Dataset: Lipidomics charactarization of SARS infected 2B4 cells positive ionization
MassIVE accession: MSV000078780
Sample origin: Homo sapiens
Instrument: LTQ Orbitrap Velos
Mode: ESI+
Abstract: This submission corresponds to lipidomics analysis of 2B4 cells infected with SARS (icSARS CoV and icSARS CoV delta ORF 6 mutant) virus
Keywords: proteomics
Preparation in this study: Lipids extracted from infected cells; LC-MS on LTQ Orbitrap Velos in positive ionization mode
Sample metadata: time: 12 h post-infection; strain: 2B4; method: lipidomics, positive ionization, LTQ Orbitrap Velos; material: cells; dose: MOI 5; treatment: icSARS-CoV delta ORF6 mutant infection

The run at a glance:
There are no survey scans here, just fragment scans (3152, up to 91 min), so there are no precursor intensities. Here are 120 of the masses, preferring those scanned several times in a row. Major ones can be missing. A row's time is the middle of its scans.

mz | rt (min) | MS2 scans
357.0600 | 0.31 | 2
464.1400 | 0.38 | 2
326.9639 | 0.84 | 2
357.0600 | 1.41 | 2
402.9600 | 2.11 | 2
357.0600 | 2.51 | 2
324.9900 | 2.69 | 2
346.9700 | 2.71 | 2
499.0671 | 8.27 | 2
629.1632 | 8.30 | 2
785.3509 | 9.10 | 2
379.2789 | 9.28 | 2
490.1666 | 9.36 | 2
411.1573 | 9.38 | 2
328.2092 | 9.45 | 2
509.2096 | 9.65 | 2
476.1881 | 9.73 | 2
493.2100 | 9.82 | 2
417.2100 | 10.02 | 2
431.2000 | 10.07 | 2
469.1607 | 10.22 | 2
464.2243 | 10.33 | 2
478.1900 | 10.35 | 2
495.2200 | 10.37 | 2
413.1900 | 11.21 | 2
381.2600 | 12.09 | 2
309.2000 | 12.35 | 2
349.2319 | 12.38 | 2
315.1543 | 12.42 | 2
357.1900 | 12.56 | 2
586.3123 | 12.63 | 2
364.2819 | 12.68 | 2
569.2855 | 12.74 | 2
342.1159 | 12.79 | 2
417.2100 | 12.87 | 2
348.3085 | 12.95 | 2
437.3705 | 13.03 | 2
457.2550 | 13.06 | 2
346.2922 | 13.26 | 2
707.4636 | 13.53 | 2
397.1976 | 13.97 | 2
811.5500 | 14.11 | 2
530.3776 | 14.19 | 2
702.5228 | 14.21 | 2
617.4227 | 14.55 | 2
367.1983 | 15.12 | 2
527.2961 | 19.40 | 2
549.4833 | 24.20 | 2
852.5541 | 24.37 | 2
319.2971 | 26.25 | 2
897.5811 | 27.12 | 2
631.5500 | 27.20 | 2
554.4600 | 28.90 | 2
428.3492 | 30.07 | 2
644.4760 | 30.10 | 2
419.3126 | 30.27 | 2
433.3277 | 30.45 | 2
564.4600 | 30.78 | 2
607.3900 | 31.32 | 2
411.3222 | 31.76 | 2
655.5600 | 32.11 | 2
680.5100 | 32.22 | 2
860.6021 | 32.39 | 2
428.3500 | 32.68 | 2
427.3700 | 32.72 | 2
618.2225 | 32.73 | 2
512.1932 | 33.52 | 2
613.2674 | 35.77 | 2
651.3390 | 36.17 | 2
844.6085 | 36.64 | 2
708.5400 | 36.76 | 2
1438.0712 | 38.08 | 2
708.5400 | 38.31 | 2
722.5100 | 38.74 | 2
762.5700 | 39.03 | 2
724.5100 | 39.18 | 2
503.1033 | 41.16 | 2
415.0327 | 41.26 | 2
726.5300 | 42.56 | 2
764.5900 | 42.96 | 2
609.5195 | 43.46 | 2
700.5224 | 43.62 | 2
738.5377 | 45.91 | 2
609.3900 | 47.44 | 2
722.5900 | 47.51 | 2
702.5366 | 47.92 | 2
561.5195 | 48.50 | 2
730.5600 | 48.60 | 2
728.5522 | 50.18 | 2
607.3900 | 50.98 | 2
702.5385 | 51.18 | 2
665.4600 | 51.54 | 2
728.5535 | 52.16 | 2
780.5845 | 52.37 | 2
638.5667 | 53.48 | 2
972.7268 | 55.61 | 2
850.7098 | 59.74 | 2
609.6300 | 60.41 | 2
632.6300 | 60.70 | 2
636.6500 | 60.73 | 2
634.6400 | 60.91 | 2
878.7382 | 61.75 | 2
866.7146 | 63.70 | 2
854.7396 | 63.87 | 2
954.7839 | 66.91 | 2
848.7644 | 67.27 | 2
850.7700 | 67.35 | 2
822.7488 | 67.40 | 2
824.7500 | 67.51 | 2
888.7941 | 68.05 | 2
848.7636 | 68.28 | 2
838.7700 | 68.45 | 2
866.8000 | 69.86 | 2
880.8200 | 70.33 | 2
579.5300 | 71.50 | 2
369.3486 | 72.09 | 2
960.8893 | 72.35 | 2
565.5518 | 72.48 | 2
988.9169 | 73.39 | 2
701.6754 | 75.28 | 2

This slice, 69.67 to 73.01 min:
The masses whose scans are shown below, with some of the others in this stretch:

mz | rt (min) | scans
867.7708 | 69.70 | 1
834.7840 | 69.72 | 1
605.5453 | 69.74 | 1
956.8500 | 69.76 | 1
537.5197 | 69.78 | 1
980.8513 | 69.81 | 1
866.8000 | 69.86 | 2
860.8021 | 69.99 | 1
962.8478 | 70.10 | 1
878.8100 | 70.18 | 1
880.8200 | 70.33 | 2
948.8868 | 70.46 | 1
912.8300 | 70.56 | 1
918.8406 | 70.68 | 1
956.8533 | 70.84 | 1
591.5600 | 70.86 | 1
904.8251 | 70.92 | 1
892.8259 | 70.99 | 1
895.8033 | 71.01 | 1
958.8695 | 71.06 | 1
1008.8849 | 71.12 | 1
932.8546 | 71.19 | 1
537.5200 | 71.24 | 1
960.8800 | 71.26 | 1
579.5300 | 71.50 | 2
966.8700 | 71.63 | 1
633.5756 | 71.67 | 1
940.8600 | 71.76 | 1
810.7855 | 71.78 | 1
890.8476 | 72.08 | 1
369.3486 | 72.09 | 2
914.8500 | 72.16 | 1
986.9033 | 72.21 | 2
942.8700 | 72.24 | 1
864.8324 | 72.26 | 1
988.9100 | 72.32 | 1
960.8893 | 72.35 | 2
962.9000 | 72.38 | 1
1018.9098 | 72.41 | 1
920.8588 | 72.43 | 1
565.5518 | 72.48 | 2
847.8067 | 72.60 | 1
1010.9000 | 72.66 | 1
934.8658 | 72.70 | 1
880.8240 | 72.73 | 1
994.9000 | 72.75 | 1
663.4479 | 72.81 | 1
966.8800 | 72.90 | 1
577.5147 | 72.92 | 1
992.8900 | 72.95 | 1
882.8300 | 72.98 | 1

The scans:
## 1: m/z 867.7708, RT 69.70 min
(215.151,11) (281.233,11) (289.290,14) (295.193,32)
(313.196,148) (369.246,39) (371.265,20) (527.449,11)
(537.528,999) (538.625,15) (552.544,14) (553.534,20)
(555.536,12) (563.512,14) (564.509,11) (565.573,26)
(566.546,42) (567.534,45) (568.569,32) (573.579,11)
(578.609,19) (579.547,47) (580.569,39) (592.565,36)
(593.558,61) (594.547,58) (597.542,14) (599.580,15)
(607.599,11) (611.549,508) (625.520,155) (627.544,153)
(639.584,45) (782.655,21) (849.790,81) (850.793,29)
Tentative composition C57H103O5+. A better scan would help confirm this.

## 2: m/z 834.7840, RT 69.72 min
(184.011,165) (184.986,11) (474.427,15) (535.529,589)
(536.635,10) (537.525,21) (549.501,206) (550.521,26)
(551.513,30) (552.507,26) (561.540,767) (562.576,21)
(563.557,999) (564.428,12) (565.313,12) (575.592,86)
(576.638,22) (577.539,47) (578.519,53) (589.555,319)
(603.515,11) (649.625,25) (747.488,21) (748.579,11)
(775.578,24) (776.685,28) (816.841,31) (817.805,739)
Tentative composition C53H104NO5+.

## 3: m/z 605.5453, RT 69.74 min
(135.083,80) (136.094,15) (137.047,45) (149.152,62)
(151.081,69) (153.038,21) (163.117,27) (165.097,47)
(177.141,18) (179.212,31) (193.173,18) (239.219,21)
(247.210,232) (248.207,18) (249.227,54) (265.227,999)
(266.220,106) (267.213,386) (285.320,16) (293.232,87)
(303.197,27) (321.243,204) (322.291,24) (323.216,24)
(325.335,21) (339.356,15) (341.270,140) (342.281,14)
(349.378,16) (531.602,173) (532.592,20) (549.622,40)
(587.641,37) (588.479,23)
The ion is C39H73O4+. A better scan would help confirm this.

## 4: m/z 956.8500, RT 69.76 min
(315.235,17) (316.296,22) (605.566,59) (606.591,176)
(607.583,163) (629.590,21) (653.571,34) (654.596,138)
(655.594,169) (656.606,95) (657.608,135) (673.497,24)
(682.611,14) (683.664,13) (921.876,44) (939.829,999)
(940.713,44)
Tentative composition C61H112NO6+. The selected precursor is its M+2 isotope peak.

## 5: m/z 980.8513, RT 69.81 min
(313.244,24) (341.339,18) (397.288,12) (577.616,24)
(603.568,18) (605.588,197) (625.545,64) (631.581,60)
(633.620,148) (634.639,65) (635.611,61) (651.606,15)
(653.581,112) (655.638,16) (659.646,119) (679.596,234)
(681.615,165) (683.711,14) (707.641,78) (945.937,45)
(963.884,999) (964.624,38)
Tentative composition C63H114NO6+. A better scan would help confirm this. Much of the strong signal is not assigned to this ion.

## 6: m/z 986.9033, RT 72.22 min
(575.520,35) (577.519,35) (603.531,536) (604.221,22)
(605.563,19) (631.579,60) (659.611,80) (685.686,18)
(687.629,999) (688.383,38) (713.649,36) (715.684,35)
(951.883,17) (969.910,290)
Lipid: TG 60:3 (C63H116O6, [M+NH4]+). Only the total of carbons and double bonds is known.
Fragment ions: 659.611 C40H83O6+; 603.531 C39H71O4+

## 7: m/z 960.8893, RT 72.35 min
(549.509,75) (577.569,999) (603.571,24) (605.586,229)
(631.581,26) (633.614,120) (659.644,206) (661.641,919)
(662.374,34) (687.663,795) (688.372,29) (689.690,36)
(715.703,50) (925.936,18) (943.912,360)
The ion is C61H118NO6+. A better scan would help confirm this.

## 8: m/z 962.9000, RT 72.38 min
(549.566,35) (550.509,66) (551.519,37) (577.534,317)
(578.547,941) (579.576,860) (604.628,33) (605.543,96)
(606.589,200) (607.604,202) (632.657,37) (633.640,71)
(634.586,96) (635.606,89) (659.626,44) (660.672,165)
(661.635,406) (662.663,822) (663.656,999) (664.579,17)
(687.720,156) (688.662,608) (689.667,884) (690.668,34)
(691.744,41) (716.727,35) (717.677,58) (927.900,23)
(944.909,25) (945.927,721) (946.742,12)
Tentative composition C61H118NO6+. The selected precursor is its M+2 isotope peak.

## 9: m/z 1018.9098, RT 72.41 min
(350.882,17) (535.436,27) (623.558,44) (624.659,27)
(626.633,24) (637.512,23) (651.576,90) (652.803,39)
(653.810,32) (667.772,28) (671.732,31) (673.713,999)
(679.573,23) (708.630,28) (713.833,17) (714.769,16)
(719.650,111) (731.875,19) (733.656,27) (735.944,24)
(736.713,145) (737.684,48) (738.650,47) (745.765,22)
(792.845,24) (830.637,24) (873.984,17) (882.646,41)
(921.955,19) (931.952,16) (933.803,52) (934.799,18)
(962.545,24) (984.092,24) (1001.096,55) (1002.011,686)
Tentative composition C67H120NO5+. This ion alone may not settle the call.

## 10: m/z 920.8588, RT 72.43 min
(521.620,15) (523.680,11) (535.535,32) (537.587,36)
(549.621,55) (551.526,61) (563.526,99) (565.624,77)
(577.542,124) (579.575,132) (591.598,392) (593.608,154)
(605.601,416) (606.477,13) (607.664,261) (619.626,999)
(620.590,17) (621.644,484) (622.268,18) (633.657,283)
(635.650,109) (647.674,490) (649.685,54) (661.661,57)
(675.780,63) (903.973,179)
Tentative composition C58H114NO6+.

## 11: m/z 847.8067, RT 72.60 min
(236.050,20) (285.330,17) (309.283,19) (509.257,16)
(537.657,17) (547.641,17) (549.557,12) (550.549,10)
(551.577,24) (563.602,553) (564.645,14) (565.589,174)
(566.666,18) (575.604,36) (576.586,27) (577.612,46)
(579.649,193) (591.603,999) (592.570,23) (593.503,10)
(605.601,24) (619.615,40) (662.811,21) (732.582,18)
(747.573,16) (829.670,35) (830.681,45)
Tentative composition C55H107O5+.
Fragment ions: 591.603 C40H79O2+; 565.589 C38H77O2+

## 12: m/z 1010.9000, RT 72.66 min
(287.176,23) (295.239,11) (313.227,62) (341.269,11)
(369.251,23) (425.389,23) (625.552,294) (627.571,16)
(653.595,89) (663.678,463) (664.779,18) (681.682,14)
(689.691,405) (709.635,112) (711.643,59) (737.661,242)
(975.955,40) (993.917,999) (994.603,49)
Tentative composition C65H120NO6+. A better scan would help confirm this. Estimated probability 0.71.
Fragment ions: 737.661 C46H89O6+; 711.643 C44H87O6+; 709.635 C47H83NO3+•; 689.691 C50H89+; 663.678 C48H87+; 625.552 C42H73O3+

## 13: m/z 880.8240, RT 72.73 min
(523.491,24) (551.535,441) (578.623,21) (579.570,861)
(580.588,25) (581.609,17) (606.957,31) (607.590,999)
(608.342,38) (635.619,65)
The ion is C55H110NO6+. Estimated probability 0.98.
Fragment ions: 579.570 C38H75O3+; 551.535 C36H71O3+

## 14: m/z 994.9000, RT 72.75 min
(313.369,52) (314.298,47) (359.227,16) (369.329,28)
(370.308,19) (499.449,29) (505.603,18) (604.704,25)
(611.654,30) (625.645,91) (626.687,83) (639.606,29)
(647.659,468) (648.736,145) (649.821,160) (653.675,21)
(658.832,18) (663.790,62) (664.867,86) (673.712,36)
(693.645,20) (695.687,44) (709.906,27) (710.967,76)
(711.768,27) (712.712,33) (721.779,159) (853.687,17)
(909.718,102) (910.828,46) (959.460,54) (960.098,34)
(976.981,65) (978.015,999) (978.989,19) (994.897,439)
Tentative composition C65H118NO5+. The selected precursor is its M+2 isotope peak.

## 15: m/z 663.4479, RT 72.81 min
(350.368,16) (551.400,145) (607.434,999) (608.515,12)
The ion is C42H64O4P+. A better scan would help confirm this. Much of the strong signal is not assigned to this ion.

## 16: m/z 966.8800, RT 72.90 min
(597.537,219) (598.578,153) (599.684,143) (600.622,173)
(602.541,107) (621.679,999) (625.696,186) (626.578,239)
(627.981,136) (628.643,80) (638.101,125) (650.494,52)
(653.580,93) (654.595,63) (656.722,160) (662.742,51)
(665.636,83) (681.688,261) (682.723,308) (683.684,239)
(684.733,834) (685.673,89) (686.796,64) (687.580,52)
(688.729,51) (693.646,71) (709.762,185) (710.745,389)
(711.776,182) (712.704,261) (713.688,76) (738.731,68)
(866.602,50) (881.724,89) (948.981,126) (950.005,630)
Tentative composition C61H117NNaO5+. This ion alone may not settle the call.

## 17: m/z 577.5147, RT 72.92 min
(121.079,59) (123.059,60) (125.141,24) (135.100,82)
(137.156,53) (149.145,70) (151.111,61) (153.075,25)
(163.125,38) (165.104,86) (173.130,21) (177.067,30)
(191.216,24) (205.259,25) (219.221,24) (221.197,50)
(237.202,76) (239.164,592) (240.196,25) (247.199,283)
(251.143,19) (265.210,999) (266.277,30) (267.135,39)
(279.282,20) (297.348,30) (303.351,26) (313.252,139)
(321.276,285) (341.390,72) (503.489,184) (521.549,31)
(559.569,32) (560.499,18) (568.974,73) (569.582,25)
Tentative composition C37H69O4+.

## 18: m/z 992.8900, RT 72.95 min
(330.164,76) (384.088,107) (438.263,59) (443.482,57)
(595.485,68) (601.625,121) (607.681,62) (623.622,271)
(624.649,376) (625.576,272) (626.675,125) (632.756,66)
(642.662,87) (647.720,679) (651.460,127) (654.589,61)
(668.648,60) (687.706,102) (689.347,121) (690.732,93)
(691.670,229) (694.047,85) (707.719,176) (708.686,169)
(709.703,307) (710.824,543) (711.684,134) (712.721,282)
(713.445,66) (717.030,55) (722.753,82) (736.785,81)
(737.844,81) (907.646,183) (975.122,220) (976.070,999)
Tentative composition C65H118NO5+. A better scan would help confirm this.

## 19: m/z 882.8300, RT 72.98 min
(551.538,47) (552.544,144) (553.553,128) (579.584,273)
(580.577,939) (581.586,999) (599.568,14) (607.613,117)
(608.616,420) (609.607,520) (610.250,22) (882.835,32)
Tentative composition C55H110NO6+. The selected precursor is its M+2 isotope peak.

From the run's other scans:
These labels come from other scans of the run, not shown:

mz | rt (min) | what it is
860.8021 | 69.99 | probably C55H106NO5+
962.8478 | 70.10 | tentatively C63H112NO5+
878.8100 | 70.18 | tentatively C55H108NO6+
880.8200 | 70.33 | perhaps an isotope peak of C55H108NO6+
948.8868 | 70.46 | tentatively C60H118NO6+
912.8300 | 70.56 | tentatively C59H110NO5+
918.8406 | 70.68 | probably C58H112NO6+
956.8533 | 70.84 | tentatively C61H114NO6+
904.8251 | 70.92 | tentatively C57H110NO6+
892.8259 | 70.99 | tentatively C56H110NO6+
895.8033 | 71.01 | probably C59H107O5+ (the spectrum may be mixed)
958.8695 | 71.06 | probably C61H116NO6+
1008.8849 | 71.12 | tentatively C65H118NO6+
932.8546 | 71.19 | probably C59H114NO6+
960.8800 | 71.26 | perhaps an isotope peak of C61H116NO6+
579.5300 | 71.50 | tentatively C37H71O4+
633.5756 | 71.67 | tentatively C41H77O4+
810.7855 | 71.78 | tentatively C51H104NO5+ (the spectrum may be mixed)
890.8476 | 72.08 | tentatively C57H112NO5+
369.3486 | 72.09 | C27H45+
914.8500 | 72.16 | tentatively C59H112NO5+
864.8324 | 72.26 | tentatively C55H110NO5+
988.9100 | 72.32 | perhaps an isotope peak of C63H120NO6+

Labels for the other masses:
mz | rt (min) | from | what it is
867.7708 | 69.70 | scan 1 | tentatively C57H103O5+
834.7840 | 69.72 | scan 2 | tentatively C53H104NO5+
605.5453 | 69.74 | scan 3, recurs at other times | probably C39H73O4+ (perhaps background, or a peak's tail)
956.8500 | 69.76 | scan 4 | perhaps an isotope peak of C61H112NO6+
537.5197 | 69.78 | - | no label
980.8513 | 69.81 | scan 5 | tentatively C63H114NO6+ (the spectrum may be mixed)
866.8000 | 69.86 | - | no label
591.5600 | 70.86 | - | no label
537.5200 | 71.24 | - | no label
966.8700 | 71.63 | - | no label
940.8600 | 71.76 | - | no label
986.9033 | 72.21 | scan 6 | TG 60:3, C63H116O6 [M+NH4]+
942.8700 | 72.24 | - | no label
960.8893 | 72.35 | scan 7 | probably C61H118NO6+
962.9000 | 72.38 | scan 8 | perhaps an isotope peak of C61H118NO6+
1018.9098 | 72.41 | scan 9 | tentatively C67H120NO5+
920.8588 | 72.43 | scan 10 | tentatively C58H114NO6+
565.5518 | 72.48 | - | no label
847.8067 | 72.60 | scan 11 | tentatively C55H107O5+
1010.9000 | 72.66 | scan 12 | tentatively C65H120NO6+
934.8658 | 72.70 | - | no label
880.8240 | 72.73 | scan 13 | C55H110NO6+
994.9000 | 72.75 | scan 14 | perhaps an isotope peak of C65H118NO5+
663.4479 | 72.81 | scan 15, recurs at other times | probably C42H64O4P+ (the spectrum may be mixed) (perhaps background, or a peak's tail)
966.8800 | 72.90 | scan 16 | tentatively C61H117NNaO5+
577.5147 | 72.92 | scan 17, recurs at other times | tentatively C37H69O4+ (perhaps background, or a peak's tail)
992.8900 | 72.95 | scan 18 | tentatively C65H118NO5+
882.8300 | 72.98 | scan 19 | perhaps an isotope peak of C55H110NO6+